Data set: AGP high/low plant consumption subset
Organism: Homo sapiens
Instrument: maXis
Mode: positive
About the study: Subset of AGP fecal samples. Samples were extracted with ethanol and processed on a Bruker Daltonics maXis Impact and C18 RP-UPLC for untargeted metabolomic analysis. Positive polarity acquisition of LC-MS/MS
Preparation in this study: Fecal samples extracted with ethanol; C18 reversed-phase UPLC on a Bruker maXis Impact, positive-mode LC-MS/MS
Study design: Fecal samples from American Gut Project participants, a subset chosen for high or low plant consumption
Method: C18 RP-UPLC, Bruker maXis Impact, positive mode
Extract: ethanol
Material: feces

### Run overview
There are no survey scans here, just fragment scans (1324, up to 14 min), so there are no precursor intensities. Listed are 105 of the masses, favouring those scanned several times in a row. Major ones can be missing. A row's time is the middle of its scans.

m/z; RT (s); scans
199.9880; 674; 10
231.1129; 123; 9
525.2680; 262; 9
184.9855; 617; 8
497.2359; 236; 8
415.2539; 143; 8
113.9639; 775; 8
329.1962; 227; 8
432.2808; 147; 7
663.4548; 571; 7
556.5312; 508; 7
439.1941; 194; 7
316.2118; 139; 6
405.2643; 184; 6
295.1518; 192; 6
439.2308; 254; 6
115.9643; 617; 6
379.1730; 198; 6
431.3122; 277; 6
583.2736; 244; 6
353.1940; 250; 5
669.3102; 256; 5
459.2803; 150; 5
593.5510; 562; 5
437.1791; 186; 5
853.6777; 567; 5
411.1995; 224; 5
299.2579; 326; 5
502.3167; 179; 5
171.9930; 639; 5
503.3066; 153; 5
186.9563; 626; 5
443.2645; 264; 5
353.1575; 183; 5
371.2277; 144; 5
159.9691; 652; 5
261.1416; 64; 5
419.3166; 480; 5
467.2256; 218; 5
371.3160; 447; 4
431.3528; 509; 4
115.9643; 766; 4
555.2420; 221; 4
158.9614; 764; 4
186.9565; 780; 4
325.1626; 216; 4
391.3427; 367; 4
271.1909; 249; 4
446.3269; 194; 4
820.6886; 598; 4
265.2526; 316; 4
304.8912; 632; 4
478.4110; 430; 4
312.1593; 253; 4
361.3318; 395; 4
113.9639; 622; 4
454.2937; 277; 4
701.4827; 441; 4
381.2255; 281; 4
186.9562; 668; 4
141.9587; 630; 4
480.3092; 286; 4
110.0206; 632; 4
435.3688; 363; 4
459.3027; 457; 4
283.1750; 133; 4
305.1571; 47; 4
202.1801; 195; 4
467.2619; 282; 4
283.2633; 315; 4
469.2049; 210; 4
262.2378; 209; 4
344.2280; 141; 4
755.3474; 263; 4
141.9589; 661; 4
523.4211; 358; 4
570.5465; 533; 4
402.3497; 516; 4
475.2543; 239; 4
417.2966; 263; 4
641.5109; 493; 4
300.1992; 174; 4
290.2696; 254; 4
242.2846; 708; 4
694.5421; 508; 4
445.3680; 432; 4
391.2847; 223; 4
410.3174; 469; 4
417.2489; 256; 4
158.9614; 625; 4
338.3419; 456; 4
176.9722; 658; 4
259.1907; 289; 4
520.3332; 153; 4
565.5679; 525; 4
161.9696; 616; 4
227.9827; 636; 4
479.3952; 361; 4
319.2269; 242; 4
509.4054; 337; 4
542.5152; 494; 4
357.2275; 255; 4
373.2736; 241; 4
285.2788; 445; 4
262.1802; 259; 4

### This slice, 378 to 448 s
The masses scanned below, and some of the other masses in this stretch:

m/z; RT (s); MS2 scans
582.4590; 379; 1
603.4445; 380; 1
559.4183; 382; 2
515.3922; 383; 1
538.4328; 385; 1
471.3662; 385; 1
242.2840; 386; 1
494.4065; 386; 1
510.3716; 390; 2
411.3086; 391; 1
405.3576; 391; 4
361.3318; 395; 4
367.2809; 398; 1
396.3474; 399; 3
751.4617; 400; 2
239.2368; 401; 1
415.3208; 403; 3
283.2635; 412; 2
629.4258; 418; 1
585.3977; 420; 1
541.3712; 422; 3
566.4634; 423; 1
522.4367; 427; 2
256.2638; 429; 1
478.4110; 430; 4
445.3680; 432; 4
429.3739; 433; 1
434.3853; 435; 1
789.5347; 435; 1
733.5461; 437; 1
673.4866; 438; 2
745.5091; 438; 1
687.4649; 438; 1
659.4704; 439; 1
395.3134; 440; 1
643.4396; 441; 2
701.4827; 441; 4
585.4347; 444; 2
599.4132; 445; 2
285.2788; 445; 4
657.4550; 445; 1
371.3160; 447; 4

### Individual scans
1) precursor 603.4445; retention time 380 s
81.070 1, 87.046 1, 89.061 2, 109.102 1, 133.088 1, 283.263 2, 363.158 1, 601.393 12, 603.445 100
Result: By mass alone: 109.102 C8H13+, 81.070 C6H9+. No formula scored well. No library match.

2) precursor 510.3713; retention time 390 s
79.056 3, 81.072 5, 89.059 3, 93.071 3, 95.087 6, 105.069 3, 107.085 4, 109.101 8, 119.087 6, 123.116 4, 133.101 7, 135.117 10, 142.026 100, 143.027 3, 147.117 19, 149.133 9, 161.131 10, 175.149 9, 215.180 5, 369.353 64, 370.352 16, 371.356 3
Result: [M+H]+ of C29H52NO4P; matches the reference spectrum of CC(C)CCCC(C)C1CCC2C3CC=C4CC(OP(=O)(O)OCCN)CCC4(C)C3CCC12C.
Assigned peaks:
93.071 C7H9+
95.087 C7H11+
107.085 C8H11+
109.101 C8H13+
123.116 C9H15+
133.101 C10H13+
135.117 C10H15+
142.026 C2H9NO4P+
147.117 C11H15+
149.133 C11H17+
175.149 C13H19+
215.180 C16H23+
369.353 C27H45+ (*C1CCC2(C)C(=CCC3C2CCC2(C)C(C(C)CCCC(C)C)CCC32)C1)

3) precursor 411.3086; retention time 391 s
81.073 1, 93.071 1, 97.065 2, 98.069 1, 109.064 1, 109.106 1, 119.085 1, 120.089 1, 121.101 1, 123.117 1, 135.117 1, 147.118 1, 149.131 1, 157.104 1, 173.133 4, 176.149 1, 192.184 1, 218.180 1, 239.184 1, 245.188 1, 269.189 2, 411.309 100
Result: By mass alone: 135.117 C10H15+, 123.117 C9H15+, 121.101 C9H13+, 119.085 C9H11+, 97.065 C6H9O+. No formula scored well. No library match.

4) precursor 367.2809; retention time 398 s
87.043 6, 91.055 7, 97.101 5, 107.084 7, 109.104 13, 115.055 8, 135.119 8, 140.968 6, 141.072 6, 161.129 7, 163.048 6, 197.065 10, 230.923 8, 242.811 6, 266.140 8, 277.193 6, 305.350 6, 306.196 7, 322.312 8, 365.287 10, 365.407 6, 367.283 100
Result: By mass alone: 161.129 C7H17N2O2+, 97.101 C7H13+. No formula scored well. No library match.

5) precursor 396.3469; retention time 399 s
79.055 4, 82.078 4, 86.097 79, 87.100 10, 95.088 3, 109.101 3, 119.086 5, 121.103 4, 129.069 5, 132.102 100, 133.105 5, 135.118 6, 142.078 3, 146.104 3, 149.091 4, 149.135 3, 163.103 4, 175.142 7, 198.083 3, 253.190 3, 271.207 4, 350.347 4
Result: Tentatively the lipid FA 18:1 amide of leucine (C24H45NO3, [M+H]+). This scan alone may not settle the call. (p = 0.69).
Assigned peaks:
86.097 C5H12N+
119.086 C9H11+
132.102 C6H14NO2+
135.118 C10H15+

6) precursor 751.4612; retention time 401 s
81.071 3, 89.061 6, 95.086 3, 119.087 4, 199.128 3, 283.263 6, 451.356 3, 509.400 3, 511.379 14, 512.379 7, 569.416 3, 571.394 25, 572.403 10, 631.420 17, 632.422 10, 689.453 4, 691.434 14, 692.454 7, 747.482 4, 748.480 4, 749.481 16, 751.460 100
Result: By mass alone: 95.086 C7H11+. No formula scored well. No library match.

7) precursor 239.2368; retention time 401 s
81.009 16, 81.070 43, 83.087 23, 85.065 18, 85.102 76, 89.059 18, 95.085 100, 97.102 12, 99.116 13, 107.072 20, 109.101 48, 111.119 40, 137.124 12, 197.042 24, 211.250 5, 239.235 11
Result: Composition C16H31O+; not identified further. (p = 1.00).
Assigned peaks:
81.070 C6H9+ (C10H22O lost)
85.065 C5H9O+ (C11H22 lost)
85.102 C6H13+ (C10H18O lost)
95.085 C7H11+ (C9H20O lost)
97.102 C7H13+ (C9H18O lost)
99.116 C7H15+ (C9H16O lost)
109.101 C8H13+ (C8H18O lost)
239.235 C16H31O+ (precursor)

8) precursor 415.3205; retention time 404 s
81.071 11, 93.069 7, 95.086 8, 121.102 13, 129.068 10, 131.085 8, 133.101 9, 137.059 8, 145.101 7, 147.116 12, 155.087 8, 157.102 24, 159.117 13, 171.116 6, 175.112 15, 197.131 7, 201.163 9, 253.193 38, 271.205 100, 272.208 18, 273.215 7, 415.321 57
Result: By mass alone: 159.117 C12H15+, 145.101 C11H13+, 121.102 C9H13+, 95.086 C7H11+. No formula scored well. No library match.

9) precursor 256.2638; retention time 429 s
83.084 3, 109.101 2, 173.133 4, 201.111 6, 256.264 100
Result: Ion formula probably C16H34NO+.

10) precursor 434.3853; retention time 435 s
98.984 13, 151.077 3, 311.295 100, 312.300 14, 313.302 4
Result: Composition C24H52NO5+; not identified further. Some main peaks are unassigned, so the spectrum may be mixed.

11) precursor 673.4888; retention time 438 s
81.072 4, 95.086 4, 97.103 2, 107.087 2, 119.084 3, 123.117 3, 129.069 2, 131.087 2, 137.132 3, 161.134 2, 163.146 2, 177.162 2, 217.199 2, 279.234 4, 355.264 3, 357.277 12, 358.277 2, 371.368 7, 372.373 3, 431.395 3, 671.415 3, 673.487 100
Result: By mass alone: 137.132 C10H17+, 123.117 C9H15+, 95.086 C7H11+. No formula scored well. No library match.

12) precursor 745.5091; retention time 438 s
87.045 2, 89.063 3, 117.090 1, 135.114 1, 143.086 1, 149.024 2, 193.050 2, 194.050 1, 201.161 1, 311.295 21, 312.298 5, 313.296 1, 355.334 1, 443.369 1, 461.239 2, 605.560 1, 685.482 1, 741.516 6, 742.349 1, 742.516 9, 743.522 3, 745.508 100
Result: Likely CCCCCCCCCCCCCCCCCC(=O)OCCOCCOCCOCCOCCOCCOCCOCCOCCOC(C)=O or a close isomer (C38H74O12, [M+Na]+).

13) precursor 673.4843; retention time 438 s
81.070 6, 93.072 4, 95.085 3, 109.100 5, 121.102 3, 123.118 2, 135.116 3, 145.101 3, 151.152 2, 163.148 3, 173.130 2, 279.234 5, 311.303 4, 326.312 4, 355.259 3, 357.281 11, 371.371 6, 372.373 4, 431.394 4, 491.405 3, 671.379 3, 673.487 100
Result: By mass alone: 163.148 C12H19+, 95.085 C7H11+, 81.070 C6H9+. No formula scored well. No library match.

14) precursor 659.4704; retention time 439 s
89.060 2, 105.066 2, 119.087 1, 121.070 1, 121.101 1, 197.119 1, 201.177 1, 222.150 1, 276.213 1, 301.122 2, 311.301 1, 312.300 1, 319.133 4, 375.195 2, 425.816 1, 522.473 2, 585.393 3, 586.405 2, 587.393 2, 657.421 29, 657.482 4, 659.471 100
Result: Ion formula probably C34H68NaO10+. This scan alone may not settle the call.

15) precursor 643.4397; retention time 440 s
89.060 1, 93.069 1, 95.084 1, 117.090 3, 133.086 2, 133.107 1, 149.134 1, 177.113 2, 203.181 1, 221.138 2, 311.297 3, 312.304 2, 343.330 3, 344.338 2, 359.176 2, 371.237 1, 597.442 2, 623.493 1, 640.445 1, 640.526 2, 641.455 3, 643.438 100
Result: By mass alone: 133.086 C6H13O3+, 89.060 C4H9O2+. Possible markers: 133.086 (polyethylene glycol unit), 89.060 (polyethylene glycol unit). No formula scored well. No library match.

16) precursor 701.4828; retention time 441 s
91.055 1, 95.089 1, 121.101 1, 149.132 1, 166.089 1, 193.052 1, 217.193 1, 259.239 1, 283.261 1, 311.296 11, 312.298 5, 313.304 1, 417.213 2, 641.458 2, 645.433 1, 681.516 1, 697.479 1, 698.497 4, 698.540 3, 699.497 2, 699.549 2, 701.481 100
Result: By mass alone: 121.101 C9H13+. No formula scored well. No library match.

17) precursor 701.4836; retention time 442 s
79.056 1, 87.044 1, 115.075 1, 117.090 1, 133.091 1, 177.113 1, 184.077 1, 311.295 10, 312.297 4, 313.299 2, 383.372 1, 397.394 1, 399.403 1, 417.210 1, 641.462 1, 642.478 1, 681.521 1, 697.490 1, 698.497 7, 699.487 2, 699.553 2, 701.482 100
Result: By mass alone: 115.075 C6H11O2+, 87.044 C4H7O2+. No formula scored well. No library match.

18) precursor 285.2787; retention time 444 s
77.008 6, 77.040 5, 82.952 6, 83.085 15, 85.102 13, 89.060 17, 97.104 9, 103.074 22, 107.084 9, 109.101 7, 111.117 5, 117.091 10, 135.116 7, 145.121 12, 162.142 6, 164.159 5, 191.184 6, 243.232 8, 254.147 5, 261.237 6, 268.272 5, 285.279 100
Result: Composition C18H37O2+; not identified further.

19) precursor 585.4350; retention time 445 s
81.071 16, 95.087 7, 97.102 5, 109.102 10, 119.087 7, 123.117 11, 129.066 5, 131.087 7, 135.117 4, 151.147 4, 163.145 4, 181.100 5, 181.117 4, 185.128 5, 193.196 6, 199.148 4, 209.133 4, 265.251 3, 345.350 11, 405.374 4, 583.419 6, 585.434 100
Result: By mass alone: 135.117 C10H15+, 129.066 C5H9N2O2+, 123.117 C9H15+, 109.102 C8H13+, 97.102 C7H13+. No formula scored well. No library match.

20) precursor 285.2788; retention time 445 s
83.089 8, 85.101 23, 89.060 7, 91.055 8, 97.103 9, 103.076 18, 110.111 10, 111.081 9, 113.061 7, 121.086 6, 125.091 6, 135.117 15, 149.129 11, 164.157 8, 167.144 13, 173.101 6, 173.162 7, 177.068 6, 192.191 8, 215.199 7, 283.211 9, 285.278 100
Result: Tentatively the lipid FA 18:0 (C18H36O2, [M+H]+).

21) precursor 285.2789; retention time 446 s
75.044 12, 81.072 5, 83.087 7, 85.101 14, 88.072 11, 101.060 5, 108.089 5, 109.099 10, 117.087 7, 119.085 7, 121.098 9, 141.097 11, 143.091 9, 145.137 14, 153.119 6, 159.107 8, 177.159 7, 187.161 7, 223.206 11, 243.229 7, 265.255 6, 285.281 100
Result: Likely formula C18H36O2 ([M+H]+, ion C18H37O2+).

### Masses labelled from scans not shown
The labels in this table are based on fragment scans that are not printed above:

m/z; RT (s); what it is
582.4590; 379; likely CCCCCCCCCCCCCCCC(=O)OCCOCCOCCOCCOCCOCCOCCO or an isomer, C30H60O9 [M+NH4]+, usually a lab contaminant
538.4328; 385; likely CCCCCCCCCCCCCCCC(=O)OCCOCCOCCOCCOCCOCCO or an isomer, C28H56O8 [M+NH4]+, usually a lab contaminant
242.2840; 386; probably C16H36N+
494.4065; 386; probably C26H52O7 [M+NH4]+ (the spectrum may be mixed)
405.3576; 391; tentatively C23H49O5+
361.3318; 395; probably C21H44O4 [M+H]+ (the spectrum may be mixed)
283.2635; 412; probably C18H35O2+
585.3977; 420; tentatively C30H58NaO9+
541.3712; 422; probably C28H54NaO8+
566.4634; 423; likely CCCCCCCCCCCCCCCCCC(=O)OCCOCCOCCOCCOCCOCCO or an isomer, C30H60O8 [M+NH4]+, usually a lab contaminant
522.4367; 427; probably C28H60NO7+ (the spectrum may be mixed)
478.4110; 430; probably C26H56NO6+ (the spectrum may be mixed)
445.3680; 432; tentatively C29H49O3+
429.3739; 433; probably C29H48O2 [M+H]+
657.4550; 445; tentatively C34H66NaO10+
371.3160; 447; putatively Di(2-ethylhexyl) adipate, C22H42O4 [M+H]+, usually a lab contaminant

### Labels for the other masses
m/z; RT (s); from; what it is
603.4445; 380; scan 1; not assigned
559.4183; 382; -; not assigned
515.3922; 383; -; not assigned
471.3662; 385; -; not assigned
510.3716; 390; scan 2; putatively CC(C)CCCC(C)C1CCC2C3CC=C4CC(OP(=O)(O)OCCN)CCC4(C)C3CCC12C, C29H52NO4P [M+H]+
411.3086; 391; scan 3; not assigned
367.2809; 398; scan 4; not assigned
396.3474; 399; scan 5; tentatively FA 18:1 amide of leucine, C24H45NO3 [M+H]+
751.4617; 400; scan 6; not assigned
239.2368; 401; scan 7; C16H31O+
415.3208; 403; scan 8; not assigned
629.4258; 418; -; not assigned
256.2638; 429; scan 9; tentatively C16H34NO+
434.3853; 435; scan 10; probably C24H52NO5+ (the spectrum may be mixed)
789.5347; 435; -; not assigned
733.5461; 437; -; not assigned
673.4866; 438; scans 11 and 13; not assigned
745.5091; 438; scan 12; likely CCCCCCCCCCCCCCCCCC(=O)OCCOCCOCCOCCOCCOCCOCCOCCOCCOC(C)=O or an isomer, C38H74O12 [M+Na]+, usually a lab contaminant
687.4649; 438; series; likely a PEG-type polymer or detergent, in a series 44.026 Da apart in neutral mass
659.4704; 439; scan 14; tentatively C34H68NaO10+
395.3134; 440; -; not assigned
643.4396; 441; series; likely a PEG-type polymer or detergent, in a series 44.026 Da apart in neutral mass
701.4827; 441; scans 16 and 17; not assigned
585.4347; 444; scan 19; not assigned
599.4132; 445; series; likely a PEG-type polymer or detergent, in a series 44.026 Da apart in neutral mass
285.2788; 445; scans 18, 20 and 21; tentatively FA 18:0, C18H36O2 [M+H]+